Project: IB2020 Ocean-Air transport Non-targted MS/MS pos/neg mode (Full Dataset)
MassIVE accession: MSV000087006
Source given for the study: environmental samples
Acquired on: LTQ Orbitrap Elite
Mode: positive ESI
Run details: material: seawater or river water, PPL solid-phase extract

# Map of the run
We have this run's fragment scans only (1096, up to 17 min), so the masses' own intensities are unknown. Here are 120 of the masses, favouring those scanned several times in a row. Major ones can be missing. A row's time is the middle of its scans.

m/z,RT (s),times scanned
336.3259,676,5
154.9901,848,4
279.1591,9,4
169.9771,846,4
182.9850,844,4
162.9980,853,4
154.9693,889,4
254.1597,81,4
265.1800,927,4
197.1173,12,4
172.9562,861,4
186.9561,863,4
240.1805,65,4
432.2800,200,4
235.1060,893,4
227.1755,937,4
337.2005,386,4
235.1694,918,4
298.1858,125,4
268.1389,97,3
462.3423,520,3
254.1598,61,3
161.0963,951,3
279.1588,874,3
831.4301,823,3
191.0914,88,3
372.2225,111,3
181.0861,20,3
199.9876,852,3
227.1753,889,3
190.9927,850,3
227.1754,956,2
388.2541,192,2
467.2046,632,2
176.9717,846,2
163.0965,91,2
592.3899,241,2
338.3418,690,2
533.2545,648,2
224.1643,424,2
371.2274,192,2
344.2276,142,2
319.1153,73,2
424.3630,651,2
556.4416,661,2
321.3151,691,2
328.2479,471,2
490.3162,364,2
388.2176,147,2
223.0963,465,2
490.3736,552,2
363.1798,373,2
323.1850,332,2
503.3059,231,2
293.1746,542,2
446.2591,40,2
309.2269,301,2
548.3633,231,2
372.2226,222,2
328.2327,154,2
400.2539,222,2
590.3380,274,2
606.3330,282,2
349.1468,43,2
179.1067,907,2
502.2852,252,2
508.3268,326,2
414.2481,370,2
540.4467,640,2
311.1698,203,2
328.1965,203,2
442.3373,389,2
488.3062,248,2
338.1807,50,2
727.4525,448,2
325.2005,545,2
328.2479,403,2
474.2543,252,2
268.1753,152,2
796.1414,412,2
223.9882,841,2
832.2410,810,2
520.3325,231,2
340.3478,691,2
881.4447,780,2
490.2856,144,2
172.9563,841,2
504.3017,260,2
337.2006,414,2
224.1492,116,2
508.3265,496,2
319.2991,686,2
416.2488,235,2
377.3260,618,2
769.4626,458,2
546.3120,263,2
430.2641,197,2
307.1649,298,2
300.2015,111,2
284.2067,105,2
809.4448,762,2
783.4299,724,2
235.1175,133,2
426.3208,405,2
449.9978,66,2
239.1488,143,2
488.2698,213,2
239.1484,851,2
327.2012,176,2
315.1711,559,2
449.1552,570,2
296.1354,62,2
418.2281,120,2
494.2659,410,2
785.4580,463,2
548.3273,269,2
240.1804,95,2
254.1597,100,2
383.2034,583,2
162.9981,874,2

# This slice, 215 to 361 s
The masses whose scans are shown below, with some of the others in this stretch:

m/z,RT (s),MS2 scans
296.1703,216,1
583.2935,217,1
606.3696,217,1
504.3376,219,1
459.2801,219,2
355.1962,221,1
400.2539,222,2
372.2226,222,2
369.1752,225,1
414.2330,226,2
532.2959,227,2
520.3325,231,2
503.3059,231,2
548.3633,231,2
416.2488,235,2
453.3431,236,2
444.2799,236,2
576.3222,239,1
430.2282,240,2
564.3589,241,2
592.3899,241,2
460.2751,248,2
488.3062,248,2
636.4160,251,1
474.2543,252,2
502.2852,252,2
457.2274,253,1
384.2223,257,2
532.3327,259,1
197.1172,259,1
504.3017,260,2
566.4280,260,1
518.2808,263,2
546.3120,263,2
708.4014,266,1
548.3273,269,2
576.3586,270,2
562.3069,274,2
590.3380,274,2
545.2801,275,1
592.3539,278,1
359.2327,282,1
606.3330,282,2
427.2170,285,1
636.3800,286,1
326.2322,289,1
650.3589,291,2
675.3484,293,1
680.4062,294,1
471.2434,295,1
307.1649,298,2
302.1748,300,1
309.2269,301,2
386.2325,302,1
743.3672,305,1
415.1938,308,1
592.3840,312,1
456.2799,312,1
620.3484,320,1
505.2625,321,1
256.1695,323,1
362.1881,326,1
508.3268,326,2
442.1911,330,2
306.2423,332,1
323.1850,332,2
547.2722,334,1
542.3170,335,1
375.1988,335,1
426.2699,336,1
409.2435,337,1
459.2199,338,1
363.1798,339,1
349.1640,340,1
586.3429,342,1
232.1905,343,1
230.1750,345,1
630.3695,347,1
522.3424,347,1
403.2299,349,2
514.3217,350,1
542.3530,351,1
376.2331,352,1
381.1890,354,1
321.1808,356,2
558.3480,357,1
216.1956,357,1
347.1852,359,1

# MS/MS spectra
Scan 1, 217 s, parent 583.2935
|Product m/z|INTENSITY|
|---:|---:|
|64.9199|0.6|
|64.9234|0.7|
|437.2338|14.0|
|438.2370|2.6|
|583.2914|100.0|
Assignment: Best ion formula, uncertain: C24H48NaO14+. Another ion of the same compound would help confirm this.
Peak assignments:
- 583.2914 C24H48NaO14+ (precursor)
- 437.2338 C18H38NaO10+

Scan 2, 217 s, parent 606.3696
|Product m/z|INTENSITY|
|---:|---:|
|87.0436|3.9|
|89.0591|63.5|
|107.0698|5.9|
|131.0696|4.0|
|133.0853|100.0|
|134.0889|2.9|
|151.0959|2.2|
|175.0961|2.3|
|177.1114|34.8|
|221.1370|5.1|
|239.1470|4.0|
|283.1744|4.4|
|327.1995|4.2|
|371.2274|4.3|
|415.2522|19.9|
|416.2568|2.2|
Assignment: Ion C26H56NO14+, likely [M+NH4]+ of C26H52O14; structure open. This scan alone may not settle the call.
Ranked candidates for C26H52O14 [M+NH4]+:
- COC(=O)CCOCCOCCOCCOCCOCCOCCOCCOCCOCCOCCOCCO 0.24
- OCCOCCOCCOCCOCCOCCOC=COCCOCCOCCOCCOCCOCCO (in silico) 0.03
- not listed 0.73
Peak assignments:
- 415.2522 C18H39O10+
- 327.1995 C14H31O8+
- 283.1744 C12H27O7+
- 221.1370 C10H21O5+
- 177.1114 C8H17O4+
- 133.0853 C6H13O3+
- 107.0698 C4H11O3+
- 89.0591 C4H9O2+

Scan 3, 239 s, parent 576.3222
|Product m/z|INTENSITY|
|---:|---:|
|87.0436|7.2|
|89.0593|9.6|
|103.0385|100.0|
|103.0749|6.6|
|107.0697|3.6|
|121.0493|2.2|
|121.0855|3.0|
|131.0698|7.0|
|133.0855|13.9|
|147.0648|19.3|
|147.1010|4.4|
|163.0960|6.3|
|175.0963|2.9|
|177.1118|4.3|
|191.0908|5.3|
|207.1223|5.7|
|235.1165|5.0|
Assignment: [M+NH4]+ of C24H46O14; a weak lead is COC(=O)CCOCCOCCOCCOCCOCCOCCOCCOCCOCCOCC(=O)O or something close to it. Class: Carboxylic acids and derivatives.
Ranked candidates for C24H46O14 [M+NH4]+:
- COC(=O)CCOCCOCCOCCOCCOCCOCCOCCOCCOCCOCC(=O)O 0.27
- O=CCOCCOCCOCCOCCOCCOCCOCCOCCOCCOCCOCC(=O)O 0.14
- CC(=O)OCCOCCOCCOCCOCCOCCOCCOCCOCCOCCOCC(=O)O 0.14
- COC(=O)COCCOCCOCCOCCOCCOCCOCCOCCOCCOCC(=O)OC 0.04
- not listed 0.41
Peak assignments:
- 235.1165 C10H19O6+
- 207.1223 C9H19O5+
- 191.0908 C8H15O5+
- 177.1118 C8H17O4+
- 163.0960 C7H15O4+
- 147.1010 C7H15O3+
- 147.0648 C6H11O4+
- 133.0855 C6H13O3+
- 131.0698 C6H11O3+
- 103.0749 C5H11O2+
- 103.0385 C4H7O3+
- 89.0593 C4H9O2+
- 87.0436 C4H7O2+

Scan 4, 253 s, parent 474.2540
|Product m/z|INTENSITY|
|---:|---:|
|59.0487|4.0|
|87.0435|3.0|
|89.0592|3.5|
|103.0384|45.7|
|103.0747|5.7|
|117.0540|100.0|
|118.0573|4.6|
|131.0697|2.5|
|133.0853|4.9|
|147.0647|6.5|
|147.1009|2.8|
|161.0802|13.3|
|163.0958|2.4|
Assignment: [M+NH4]+ of C19H36O12, probably COC(=O)COCCOCCOCCOCCOCCOCCOCCOCC(=O)O.
Ranked candidates for C19H36O12 [M+NH4]+:
- COC(=O)COCCOCCOCCOCCOCCOCCOCCOCC(=O)O 0.72
- not listed 0.28
Peak assignments:
- 161.0802 C7H13O4+ (*CCOCCOCC(=O)OC)
- 147.0647 C6H11O4+
- 133.0853 C6H13O3+
- 117.0540 C5H9O3+ (*CCOCC(=O)OC)
- 103.0747 C5H11O2+
- 103.0384 C4H7O3+

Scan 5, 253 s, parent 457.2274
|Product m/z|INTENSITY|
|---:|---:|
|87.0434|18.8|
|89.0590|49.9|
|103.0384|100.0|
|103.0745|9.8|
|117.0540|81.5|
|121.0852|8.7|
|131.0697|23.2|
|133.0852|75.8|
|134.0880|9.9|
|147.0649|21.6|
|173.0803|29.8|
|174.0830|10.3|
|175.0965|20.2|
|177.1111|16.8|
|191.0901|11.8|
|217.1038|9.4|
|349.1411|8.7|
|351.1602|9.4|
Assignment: Comes out with scan 4, and the two masses fit one molecule, C19H36O12, as [M+NH4]+ there and [M+H]+ here. [M+H]+ of C19H36O12; a weak lead is COC(=O)COCCOCCOCCOCCOCCOCCOCCOCC(=O)O or something close to it.
Ranked candidates for C19H36O12 [M+H]+:
- COC(=O)COCCOCCOCCOCCOCCOCCOCCOCC(=O)O 0.40
- not listed 0.60
Peak assignments:
- 191.0901 C8H15O5+
- 177.1111 C8H17O4+
- 175.0965 C8H15O4+
- 173.0803 C8H13O4+
- 147.0649 C6H11O4+
- 133.0852 C6H13O3+
- 131.0697 C6H11O3+
- 121.0852 C5H13O3+
- 117.0540 C5H9O3+
- 103.0745 C5H11O2+
- 103.0384 C4H7O3+
- 89.0590 C4H9O2+
- 87.0434 C4H7O2+

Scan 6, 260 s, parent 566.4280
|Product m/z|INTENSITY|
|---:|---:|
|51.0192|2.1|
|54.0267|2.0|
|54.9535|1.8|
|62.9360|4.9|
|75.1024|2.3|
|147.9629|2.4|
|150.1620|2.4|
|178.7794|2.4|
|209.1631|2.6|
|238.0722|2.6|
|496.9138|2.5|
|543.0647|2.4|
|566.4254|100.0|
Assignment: Best ion formula, uncertain: C30H56N5O5+. This scan alone may not settle the call.

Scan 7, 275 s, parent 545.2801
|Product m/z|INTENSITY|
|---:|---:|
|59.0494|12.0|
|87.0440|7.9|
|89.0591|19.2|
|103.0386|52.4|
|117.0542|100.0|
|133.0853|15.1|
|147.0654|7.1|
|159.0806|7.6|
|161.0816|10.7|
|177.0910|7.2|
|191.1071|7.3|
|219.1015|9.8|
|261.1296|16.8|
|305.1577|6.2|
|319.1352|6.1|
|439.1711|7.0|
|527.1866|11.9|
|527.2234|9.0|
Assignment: Tentatively COC(=O)COCCOCCOCCOCCOCCOCCOCCOCCOCCOCC(=O)O (C23H44O14, [M+H]+).
Ranked candidates for C23H44O14 [M+H]+:
- COC(=O)COCCOCCOCCOCCOCCOCCOCCOCCOCCOCC(=O)O 0.57
- not listed 0.43
Peak assignments:
- 305.1577 C14H25O7+
- 219.1015 C13H15O3+
- 177.0910 C11H13O2+
- 159.0806 C11H11O+
- 147.0654 C6H11O4+
- 133.0853 C6H13O3+
- 117.0542 C5H9O3+
- 103.0386 C4H7O3+
- 89.0591 C4H9O2+
- 87.0440 C4H7O2+
- 59.0494 C3H7O+

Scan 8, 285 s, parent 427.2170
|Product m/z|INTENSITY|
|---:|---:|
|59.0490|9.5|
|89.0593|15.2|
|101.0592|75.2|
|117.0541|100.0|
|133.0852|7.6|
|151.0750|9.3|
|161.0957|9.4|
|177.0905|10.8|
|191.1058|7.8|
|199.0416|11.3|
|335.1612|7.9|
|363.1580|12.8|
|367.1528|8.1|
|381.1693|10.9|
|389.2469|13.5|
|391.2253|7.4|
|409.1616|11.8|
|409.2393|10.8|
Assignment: Ion C18H35O11+, likely [M+H]+ of C18H34O11; structure open.
Ranked candidates for C18H34O11 [M+H]+:
- O=C(O)CCOCCOCCOCCOCCOCCOCCOCCC(=O)O 0.15
- COC(=O)COCCOCCOCCOCCOCCOCCOCC(=O)OC 0.11
- not listed 0.74
Peak assignments:
- 191.1058 C12H15O2+
- 177.0905 C11H13O2+
- 161.0957 C11H13O+
- 151.0750 C9H11O2+
- 133.0852 C6H13O3+
- 117.0541 C5H9O3+
- 101.0592 C5H9O2+
- 89.0593 C4H9O2+
- 59.0490 C3H7O+

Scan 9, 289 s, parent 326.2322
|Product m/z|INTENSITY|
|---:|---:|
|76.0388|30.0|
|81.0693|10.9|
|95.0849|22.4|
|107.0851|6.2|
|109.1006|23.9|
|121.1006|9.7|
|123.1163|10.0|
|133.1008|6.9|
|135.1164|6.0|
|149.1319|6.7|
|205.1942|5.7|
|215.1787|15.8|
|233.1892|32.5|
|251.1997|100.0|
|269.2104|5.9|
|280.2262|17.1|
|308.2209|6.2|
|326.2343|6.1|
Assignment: A weak lead: FA 16:2;O amide of glycine, C18H31NO4, [M+H]+.
Peak assignments:
- 326.2343 C18H32NO4+ (precursor)
- 308.2209 C18H30NO3+ (H2O lost)
- 280.2262 C17H30NO2+ (CH2O2 lost)
- 269.2104 C16H29O3+ (C2H3NO lost)
- 251.1997 C16H27O2+ (C2H5NO2 lost)
- 233.1892 C16H25O+ (C2H7NO3 lost)
- 215.1787 C16H23+
- 205.1942 C15H25+
- 149.1319 C11H17+
- 135.1164 C10H15+
- 133.1008 C10H13+
- 123.1163 C9H15+
- 121.1006 C9H13+
- 109.1006 C8H13+
- 107.0851 C8H11+
- 95.0849 C7H11+
- 81.0693 C6H9+
- 76.0388 C2H6NO2+

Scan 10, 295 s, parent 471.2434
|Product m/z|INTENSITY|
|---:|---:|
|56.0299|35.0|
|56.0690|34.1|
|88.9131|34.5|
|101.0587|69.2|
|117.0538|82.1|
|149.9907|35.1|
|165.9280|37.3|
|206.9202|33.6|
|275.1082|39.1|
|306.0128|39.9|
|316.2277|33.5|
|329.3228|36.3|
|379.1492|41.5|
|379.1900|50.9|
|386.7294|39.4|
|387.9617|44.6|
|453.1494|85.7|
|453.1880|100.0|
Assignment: Best ion formula, uncertain: C20H39O12+. This scan alone may not settle the call.

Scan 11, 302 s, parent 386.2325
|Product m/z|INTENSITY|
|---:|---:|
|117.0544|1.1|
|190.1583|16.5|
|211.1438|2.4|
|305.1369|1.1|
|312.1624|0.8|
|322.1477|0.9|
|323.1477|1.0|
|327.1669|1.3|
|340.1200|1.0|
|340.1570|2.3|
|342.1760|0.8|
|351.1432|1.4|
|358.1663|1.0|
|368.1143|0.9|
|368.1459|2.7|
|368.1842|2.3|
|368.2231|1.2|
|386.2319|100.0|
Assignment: Best ion formula, uncertain: C23H32NO4+.
Peak assignments:
- 386.2319 C23H32NO4+ (precursor)
- 190.1583 C13H20N+
- 117.0544 C5H9O3+

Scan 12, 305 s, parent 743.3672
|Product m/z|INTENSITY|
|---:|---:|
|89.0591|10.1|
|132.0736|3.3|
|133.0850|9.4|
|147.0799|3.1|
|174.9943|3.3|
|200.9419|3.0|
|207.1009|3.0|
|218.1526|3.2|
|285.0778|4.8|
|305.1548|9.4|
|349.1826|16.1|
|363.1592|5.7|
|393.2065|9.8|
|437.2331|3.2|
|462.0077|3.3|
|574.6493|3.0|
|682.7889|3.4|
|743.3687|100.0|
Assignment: Low-mass fragments fit 133.0850 C6H13O3+, 89.0591 C4H9O2+. Commonly read as 133.0850 (polyethylene glycol unit), 89.0591 (polyethylene glycol unit), though other structures fit.

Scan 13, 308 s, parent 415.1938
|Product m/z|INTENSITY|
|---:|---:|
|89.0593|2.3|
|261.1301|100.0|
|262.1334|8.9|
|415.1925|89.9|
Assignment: Ion C18H32NaO9+, likely [M+Na]+ of C18H32O9; structure open. This scan alone may not settle the call.
Peak assignments:
- 415.1925 C18H32NaO9+ (precursor)
- 261.1301 C10H22NaO6+

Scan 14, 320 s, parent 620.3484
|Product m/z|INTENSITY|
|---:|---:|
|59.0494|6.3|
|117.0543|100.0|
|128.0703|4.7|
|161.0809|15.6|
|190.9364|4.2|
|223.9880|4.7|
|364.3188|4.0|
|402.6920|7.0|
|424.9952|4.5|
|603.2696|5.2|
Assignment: Tentatively COC(=O)COCCOCCOCCOCCOCCOCCOCCOCCOCCOCCOCC(=O)OC (C26H50O15, [M+NH4]+). Class: Carboxylic acids and derivatives.
Ranked candidates for C26H50O15 [M+NH4]+:
- COC(=O)COCCOCCOCCOCCOCCOCCOCCOCCOCCOCCOCC(=O)OC 0.58
- O=C(O)CCOCCOCCOCCOCCOCCOCCOCCOCCOCCOCCOCCC(=O)O 0.04
- not listed 0.38
Peak assignments:
- 161.0809 C7H13O4+
- 117.0543 C5H9O3+
- 59.0494 C3H7O+

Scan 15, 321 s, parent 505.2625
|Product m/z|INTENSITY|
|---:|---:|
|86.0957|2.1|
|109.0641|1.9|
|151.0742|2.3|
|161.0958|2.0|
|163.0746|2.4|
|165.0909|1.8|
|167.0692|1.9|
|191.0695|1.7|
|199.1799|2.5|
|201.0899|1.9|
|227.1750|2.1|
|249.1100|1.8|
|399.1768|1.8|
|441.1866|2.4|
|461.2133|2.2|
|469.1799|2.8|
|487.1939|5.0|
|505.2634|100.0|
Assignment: Low-mass fragments fit 109.0641 C7H9O+, 86.0957 C5H12N+. Commonly read as 86.0957 (leucine or isoleucine immonium), though other structures fit.

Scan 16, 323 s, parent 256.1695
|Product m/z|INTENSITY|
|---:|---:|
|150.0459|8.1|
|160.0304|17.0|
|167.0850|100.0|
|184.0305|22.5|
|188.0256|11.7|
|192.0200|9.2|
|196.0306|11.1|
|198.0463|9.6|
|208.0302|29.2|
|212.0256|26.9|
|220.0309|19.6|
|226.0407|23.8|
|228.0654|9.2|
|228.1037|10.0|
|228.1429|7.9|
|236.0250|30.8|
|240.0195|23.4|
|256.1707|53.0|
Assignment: Best ion formula, uncertain: C17H22NO+.

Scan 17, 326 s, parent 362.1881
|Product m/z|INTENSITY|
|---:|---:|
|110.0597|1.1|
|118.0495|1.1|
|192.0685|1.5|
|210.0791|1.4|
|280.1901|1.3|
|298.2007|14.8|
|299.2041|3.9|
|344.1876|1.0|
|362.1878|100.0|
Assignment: Low-mass fragments fit 118.0495 C4H8NO3+, 110.0597 C6H8NO+.

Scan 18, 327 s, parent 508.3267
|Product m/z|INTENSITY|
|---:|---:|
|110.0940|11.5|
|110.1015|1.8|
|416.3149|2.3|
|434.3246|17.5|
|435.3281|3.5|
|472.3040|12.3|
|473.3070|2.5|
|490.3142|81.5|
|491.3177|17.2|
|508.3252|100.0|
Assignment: Ion C28H46NO7+, likely [M+H]+ of C28H45NO7; structure open.
Peak assignments:
- 508.3252 C28H46NO7+ (precursor)
- 490.3142 C28H44NO6+ (H2O lost)
- 472.3040 C28H42NO5+ (2 H2O lost)
- 434.3246 C26H44NO4+ (C2H2O3 lost)

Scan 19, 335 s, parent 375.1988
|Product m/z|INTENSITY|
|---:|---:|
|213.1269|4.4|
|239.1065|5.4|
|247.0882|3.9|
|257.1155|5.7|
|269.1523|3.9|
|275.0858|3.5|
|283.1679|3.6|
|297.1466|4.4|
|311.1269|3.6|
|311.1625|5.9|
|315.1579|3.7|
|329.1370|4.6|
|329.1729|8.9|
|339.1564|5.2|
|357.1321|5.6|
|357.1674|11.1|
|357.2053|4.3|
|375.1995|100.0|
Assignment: Likely calcium adduct ion: CaC16H35N2O3S+.

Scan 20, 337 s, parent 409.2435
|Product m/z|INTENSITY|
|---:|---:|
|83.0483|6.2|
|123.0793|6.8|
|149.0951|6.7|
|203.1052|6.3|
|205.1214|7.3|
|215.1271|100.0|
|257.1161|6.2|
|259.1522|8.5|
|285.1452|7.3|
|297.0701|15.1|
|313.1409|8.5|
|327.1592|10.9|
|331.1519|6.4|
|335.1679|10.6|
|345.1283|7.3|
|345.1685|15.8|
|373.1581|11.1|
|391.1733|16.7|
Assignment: Tentative formulas, best first: C19H37O9+, score 0.20. Low-mass fragments fit 149.0951 C10H13O+, 83.0483 C5H7O+.

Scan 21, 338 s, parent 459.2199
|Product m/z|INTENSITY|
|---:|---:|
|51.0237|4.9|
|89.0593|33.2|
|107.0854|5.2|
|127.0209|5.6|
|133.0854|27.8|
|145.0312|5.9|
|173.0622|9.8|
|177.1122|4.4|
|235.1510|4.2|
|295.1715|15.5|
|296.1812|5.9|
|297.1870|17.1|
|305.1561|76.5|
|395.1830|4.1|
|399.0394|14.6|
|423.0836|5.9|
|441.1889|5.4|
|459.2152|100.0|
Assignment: Best ion formula, uncertain: C20H36NaO10+. Another ion of the same compound would help confirm this.
Peak assignments:
- 459.2152 C20H36NaO10+ (precursor)
- 305.1561 C12H26NaO7+
- 177.1122 C8H17O4+
- 133.0854 C6H13O3+
- 107.0854 C8H11+
- 89.0593 C4H9O2+

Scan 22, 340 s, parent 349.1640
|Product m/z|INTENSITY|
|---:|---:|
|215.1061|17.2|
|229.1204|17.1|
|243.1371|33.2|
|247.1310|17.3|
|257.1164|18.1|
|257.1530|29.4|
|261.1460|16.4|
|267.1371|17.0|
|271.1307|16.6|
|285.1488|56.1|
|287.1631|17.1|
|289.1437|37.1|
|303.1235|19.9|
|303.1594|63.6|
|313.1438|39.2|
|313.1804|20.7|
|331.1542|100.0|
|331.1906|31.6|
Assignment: Ion formula C19H25O6+; adduct and structure open. This scan alone may not settle the call.

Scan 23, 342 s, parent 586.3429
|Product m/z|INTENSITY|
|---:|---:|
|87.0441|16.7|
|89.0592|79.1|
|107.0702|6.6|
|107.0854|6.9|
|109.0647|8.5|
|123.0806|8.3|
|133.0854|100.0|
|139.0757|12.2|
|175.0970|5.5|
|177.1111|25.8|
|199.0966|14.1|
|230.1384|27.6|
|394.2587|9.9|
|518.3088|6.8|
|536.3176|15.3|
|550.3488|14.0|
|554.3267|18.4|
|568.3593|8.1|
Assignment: Best ion formula, uncertain: C26H52NO13+.
Peak assignments:
- 230.1384 C11H20NO4+
- 177.1111 C8H17O4+
- 133.0854 C6H13O3+
- 123.0806 C8H11O+
- 109.0647 C7H9O+
- 107.0854 C8H11+
- 107.0702 C4H11O3+
- 89.0592 C4H9O2+
- 87.0441 C4H7O2+

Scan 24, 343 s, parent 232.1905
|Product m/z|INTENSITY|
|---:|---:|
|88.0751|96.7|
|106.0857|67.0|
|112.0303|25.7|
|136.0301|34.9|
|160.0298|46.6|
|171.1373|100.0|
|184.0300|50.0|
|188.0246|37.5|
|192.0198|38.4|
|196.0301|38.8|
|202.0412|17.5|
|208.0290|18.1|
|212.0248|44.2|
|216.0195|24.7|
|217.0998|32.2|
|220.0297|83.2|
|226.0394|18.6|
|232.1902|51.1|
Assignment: Ion C12H26NO3+, likely [M+H]+ of C12H25NO3; structure open.

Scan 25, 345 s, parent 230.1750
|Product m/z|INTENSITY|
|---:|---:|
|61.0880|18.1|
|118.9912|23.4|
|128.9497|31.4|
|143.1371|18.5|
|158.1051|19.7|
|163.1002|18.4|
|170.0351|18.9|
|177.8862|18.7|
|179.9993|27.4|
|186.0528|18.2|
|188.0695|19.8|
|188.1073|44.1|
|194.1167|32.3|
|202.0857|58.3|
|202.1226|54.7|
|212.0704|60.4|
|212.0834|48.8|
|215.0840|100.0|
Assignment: Best ion formula, uncertain: C12H24NO3+. This scan alone may not settle the call.

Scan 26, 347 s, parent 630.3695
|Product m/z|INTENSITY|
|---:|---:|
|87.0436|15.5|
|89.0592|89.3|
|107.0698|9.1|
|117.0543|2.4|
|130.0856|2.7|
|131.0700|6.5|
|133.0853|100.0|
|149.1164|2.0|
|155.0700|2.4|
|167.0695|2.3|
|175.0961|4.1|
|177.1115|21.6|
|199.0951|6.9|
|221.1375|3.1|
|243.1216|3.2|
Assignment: Best ion formula, uncertain: C28H56NO14+.
Peak assignments:
- 199.0951 C10H15O4+
- 177.1115 C8H17O4+
- 175.0961 C8H15O4+
- 133.0853 C6H13O3+
- 131.0700 C6H11O3+
- 107.0698 C4H11O3+
- 89.0592 C4H9O2+
- 87.0436 C4H7O2+

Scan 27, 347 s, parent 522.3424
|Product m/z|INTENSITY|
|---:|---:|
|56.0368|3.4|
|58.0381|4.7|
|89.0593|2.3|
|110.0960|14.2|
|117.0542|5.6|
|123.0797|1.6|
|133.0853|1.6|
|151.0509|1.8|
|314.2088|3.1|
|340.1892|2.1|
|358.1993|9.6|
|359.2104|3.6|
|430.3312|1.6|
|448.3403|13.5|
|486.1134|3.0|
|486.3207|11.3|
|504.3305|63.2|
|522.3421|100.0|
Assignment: Ion C29H48NO7+, likely [M+H]+ of C29H47NO7; structure open. This scan alone may not settle the call.
Peak assignments:
- 522.3421 C29H48NO7+ (precursor)
- 504.3305 C29H46NO6+ (H2O lost)
- 448.3403 C27H46NO4+ (C2H2O3 lost)
- 117.0542 C5H9O3+
- 110.0960 C7H12N+

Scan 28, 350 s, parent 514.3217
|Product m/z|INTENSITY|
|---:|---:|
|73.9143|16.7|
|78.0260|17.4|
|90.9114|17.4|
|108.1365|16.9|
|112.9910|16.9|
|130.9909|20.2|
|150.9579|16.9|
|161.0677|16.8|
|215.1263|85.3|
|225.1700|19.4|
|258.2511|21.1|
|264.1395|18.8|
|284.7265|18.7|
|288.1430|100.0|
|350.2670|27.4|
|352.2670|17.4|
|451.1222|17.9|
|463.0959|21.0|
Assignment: Best ion formula, uncertain: C23H48NO11+. This scan alone may not settle the call.

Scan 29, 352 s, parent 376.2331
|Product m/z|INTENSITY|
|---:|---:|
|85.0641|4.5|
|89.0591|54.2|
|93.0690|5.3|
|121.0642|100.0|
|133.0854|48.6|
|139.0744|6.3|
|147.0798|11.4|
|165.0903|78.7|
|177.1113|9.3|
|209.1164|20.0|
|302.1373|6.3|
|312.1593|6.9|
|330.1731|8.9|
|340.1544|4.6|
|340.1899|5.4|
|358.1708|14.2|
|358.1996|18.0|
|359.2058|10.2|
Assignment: [M+NH4]+ of C18H30O7, probably OCCOCCOCCOCCOCCOCCOc1ccccc1. Class: Phenol ethers.
Ranked candidates for C18H30O7 [M+NH4]+:
- OCCOCCOCCOCCOCCOCCOc1ccccc1 0.75
- not listed 0.25
Peak assignments:
- 177.1113 C8H17O4+ (*CCOCCOCCOCCO)
- 165.0903 C10H13O2+ (*CCOCCOc1ccccc1)
- 147.0798 C10H11O+
- 139.0744 C8H11O2+ (*OCCOc1ccccc1)
- 133.0854 C6H13O3+ (*CCOCCOCCO)
- 121.0642 C8H9O+ (*CCOc1ccccc1)
- 93.0690 C7H9+
- 89.0591 C4H9O2+ (*CCOCCO)
- 85.0641 C5H9O+

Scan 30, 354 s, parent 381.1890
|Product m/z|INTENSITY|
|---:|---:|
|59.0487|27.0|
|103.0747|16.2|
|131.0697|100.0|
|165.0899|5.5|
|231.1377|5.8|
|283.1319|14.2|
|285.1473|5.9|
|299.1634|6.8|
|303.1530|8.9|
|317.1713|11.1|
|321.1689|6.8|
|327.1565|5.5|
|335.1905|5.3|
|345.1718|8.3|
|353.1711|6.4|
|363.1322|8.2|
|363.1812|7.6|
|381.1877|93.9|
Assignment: Comes out with scan 29, and the two masses fit one molecule, C18H30O7, as [M+NH4]+ there and [M+Na]+ here. That would make the ion C18H30NaO7+.
Peak assignments:
- 381.1877 C18H30NaO7+ (precursor)
- 321.1689 C18H25O5+
- 317.1713 C17H26NaO4+ (CH2O2 + H2O lost)
- 285.1473 C18H21O3+
- 231.1377 C15H19O2+
- 165.0899 C10H13O2+
- 131.0697 C6H11O3+
- 103.0747 C5H11O2+
- 59.0487 C3H7O+

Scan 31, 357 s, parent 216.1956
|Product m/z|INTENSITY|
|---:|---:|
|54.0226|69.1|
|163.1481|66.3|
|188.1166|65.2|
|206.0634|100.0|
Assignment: Ion formula C12H26NO2+; adduct and structure open.

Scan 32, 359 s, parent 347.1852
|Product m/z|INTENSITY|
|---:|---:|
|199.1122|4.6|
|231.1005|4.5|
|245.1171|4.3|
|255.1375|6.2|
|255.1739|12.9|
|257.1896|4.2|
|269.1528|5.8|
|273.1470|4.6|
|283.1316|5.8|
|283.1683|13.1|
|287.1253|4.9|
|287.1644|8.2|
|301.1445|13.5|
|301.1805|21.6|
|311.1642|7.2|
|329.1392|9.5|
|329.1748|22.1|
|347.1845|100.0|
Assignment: Ion C20H27O5+, likely [M+H]+ of C20H26O5; structure open.

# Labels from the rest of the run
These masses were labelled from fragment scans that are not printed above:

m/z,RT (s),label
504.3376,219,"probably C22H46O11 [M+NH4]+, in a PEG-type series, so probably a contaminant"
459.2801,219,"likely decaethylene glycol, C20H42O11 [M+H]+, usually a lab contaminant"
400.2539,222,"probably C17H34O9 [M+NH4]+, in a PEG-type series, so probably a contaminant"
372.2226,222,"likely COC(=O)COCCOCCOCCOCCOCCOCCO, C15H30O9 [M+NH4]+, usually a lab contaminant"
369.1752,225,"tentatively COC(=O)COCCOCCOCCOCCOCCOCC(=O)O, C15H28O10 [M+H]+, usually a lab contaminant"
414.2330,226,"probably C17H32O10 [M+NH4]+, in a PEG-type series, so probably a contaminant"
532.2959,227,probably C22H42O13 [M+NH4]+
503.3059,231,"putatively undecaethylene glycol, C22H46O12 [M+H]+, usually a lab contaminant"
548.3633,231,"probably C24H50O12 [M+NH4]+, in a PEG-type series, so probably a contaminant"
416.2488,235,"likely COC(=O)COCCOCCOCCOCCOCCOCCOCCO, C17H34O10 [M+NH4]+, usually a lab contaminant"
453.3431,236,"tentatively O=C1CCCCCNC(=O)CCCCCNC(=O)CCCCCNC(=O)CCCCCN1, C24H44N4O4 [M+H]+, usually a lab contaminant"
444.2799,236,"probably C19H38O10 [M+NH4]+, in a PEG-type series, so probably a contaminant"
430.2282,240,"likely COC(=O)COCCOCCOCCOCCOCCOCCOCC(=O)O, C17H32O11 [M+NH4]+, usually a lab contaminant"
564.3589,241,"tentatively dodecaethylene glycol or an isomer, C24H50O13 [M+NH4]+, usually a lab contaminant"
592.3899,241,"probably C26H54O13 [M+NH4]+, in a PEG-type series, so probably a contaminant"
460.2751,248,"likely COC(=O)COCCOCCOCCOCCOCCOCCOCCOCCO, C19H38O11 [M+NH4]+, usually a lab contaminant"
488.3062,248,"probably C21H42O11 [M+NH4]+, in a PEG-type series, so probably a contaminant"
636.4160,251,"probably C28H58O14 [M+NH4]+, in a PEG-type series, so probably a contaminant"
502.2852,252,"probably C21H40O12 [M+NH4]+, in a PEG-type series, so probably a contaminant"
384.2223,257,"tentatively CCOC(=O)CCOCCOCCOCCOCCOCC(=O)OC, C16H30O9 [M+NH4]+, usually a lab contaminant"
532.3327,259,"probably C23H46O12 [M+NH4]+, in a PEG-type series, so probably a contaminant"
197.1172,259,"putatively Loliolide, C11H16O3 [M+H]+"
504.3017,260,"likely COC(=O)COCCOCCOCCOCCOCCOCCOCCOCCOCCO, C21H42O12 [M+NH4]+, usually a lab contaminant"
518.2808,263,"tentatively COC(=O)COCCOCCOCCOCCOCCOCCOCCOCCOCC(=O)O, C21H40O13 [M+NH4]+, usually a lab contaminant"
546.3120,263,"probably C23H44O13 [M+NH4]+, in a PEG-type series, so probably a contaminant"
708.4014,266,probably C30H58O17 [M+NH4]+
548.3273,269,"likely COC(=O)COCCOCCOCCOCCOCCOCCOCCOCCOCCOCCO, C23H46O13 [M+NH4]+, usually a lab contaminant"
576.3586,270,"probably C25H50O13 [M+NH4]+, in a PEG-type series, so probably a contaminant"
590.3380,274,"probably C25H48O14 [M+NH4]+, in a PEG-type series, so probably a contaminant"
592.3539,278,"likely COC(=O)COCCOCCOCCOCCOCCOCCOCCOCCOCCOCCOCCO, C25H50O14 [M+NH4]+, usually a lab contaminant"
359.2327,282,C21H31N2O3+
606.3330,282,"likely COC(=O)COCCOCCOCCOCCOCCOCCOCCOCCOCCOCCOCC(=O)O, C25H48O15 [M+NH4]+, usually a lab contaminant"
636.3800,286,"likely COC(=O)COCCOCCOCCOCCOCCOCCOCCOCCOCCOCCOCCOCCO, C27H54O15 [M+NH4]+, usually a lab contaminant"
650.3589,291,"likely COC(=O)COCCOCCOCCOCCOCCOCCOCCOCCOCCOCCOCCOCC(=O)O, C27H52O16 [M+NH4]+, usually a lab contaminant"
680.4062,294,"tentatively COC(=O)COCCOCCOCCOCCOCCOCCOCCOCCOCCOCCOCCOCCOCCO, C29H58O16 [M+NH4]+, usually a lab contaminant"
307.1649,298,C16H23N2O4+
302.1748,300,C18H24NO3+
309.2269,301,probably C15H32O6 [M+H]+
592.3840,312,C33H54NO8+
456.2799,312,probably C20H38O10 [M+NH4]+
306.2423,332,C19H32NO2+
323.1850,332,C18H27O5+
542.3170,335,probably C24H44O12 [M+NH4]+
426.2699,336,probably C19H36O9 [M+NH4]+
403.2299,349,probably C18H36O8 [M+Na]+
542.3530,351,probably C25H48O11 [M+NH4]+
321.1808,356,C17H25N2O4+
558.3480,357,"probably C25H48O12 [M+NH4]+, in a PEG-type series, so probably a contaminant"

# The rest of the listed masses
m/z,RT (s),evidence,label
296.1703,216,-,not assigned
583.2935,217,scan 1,tentatively C24H48NaO14+
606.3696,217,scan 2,probably C26H52O14 [M+NH4]+
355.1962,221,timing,"probably [M+H]+ of the molecule that gives 372.2226 (likely COC(=O)COCCOCCOCCOCCOCCOCCO), usually a lab contaminant"
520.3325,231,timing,"probably [M+NH4]+ of the molecule that gives 503.3059 (putatively undecaethylene glycol), usually a lab contaminant"
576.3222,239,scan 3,"tentatively COC(=O)CCOCCOCCOCCOCCOCCOCCOCCOCCOCCOCC(=O)O or an isomer, C24H46O14 [M+NH4]+, usually a lab contaminant"
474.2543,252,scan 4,"likely COC(=O)COCCOCCOCCOCCOCCOCCOCCOCC(=O)O, C19H36O12 [M+NH4]+, usually a lab contaminant"
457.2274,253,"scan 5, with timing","probably [M+H]+ of the molecule that gives 474.2543 (likely COC(=O)COCCOCCOCCOCCOCCOCCOCCOCC(=O)O), usually a lab contaminant"
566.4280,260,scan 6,tentatively C30H56N5O5+
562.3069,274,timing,"probably [M+NH4]+ of the molecule that gives 545.2801 (tentatively COC(=O)COCCOCCOCCOCCOCCOCCOCCOCCOCCOCC(=O)O), usually a lab contaminant"
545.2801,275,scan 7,"tentatively COC(=O)COCCOCCOCCOCCOCCOCCOCCOCCOCCOCC(=O)O, C23H44O14 [M+H]+, usually a lab contaminant"
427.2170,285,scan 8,probably C18H34O11 [M+H]+
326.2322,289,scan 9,"tentatively FA 16:2;O amide of glycine, C18H31NO4 [M+H]+"
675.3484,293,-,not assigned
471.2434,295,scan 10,tentatively C20H39O12+
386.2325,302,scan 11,tentatively C23H32NO4+
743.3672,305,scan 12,not assigned
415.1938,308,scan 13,probably C18H32O9 [M+Na]+
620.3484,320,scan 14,"tentatively COC(=O)COCCOCCOCCOCCOCCOCCOCCOCCOCCOCCOCC(=O)OC, C26H50O15 [M+NH4]+, usually a lab contaminant"
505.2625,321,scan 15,not assigned
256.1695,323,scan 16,tentatively C17H22NO+
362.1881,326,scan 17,not assigned
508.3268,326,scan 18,probably C28H45NO7 [M+H]+
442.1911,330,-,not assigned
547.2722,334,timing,probably [M+Na]+ of the molecule that gives 542.3170 (C24H44O12)
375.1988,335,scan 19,probably a calcium adduct ion
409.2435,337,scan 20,not assigned
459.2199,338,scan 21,tentatively C20H36NaO10+
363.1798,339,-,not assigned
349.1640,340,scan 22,probably C19H25O6+
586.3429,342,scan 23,tentatively C26H52NO13+
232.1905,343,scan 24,probably C12H25NO3 [M+H]+
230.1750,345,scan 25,tentatively C12H24NO3+
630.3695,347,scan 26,tentatively C28H56NO14+
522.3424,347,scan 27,probably C29H47NO7 [M+H]+
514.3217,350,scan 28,"tentatively C23H48NO11+, in a PEG-type series, so probably a contaminant"
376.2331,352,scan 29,"likely OCCOCCOCCOCCOCCOCCOc1ccccc1, C18H30O7 [M+NH4]+, usually a lab contaminant"
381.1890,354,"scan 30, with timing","probably [M+Na]+ of the molecule that gives 376.2331 (likely OCCOCCOCCOCCOCCOCCOc1ccccc1), usually a lab contaminant"
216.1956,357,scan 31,probably C12H26NO2+
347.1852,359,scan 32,probably C20H26O5 [M+H]+

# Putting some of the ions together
- At 222 s, 2 masses probably come from one molecule, likely COC(=O)COCCOCCOCCOCCOCCOCCO (C15H30O9), usually a lab contaminant: 372.2226 [M+NH4]+ and 355.1962 [M+H]+.
- At 231 s, 2 masses probably come from one molecule, putatively undecaethylene glycol (C22H46O12), usually a lab contaminant: 503.3059 [M+H]+ and 520.3325 [M+NH4]+.
- At 252 s, 2 masses probably come from one molecule, likely COC(=O)COCCOCCOCCOCCOCCOCCOCCOCC(=O)O (C19H36O12), usually a lab contaminant: 474.2543 [M+NH4]+ and 457.2274 [M+H]+.
- At 275 s, 2 masses probably come from one molecule, tentatively COC(=O)COCCOCCOCCOCCOCCOCCOCCOCCOCCOCC(=O)O (C23H44O14), usually a lab contaminant: 545.2801 [M+H]+ and 562.3069 [M+NH4]+.
- At 335 s, 2 masses probably come from one molecule, C24H44O12: 542.3170 [M+NH4]+ and 547.2722 [M+Na]+.
- At 352 s, 2 masses probably come from one molecule, likely OCCOCCOCCOCCOCCOCCOc1ccccc1 (C18H30O7), usually a lab contaminant: 376.2331 [M+NH4]+ and 381.1890 [M+Na]+.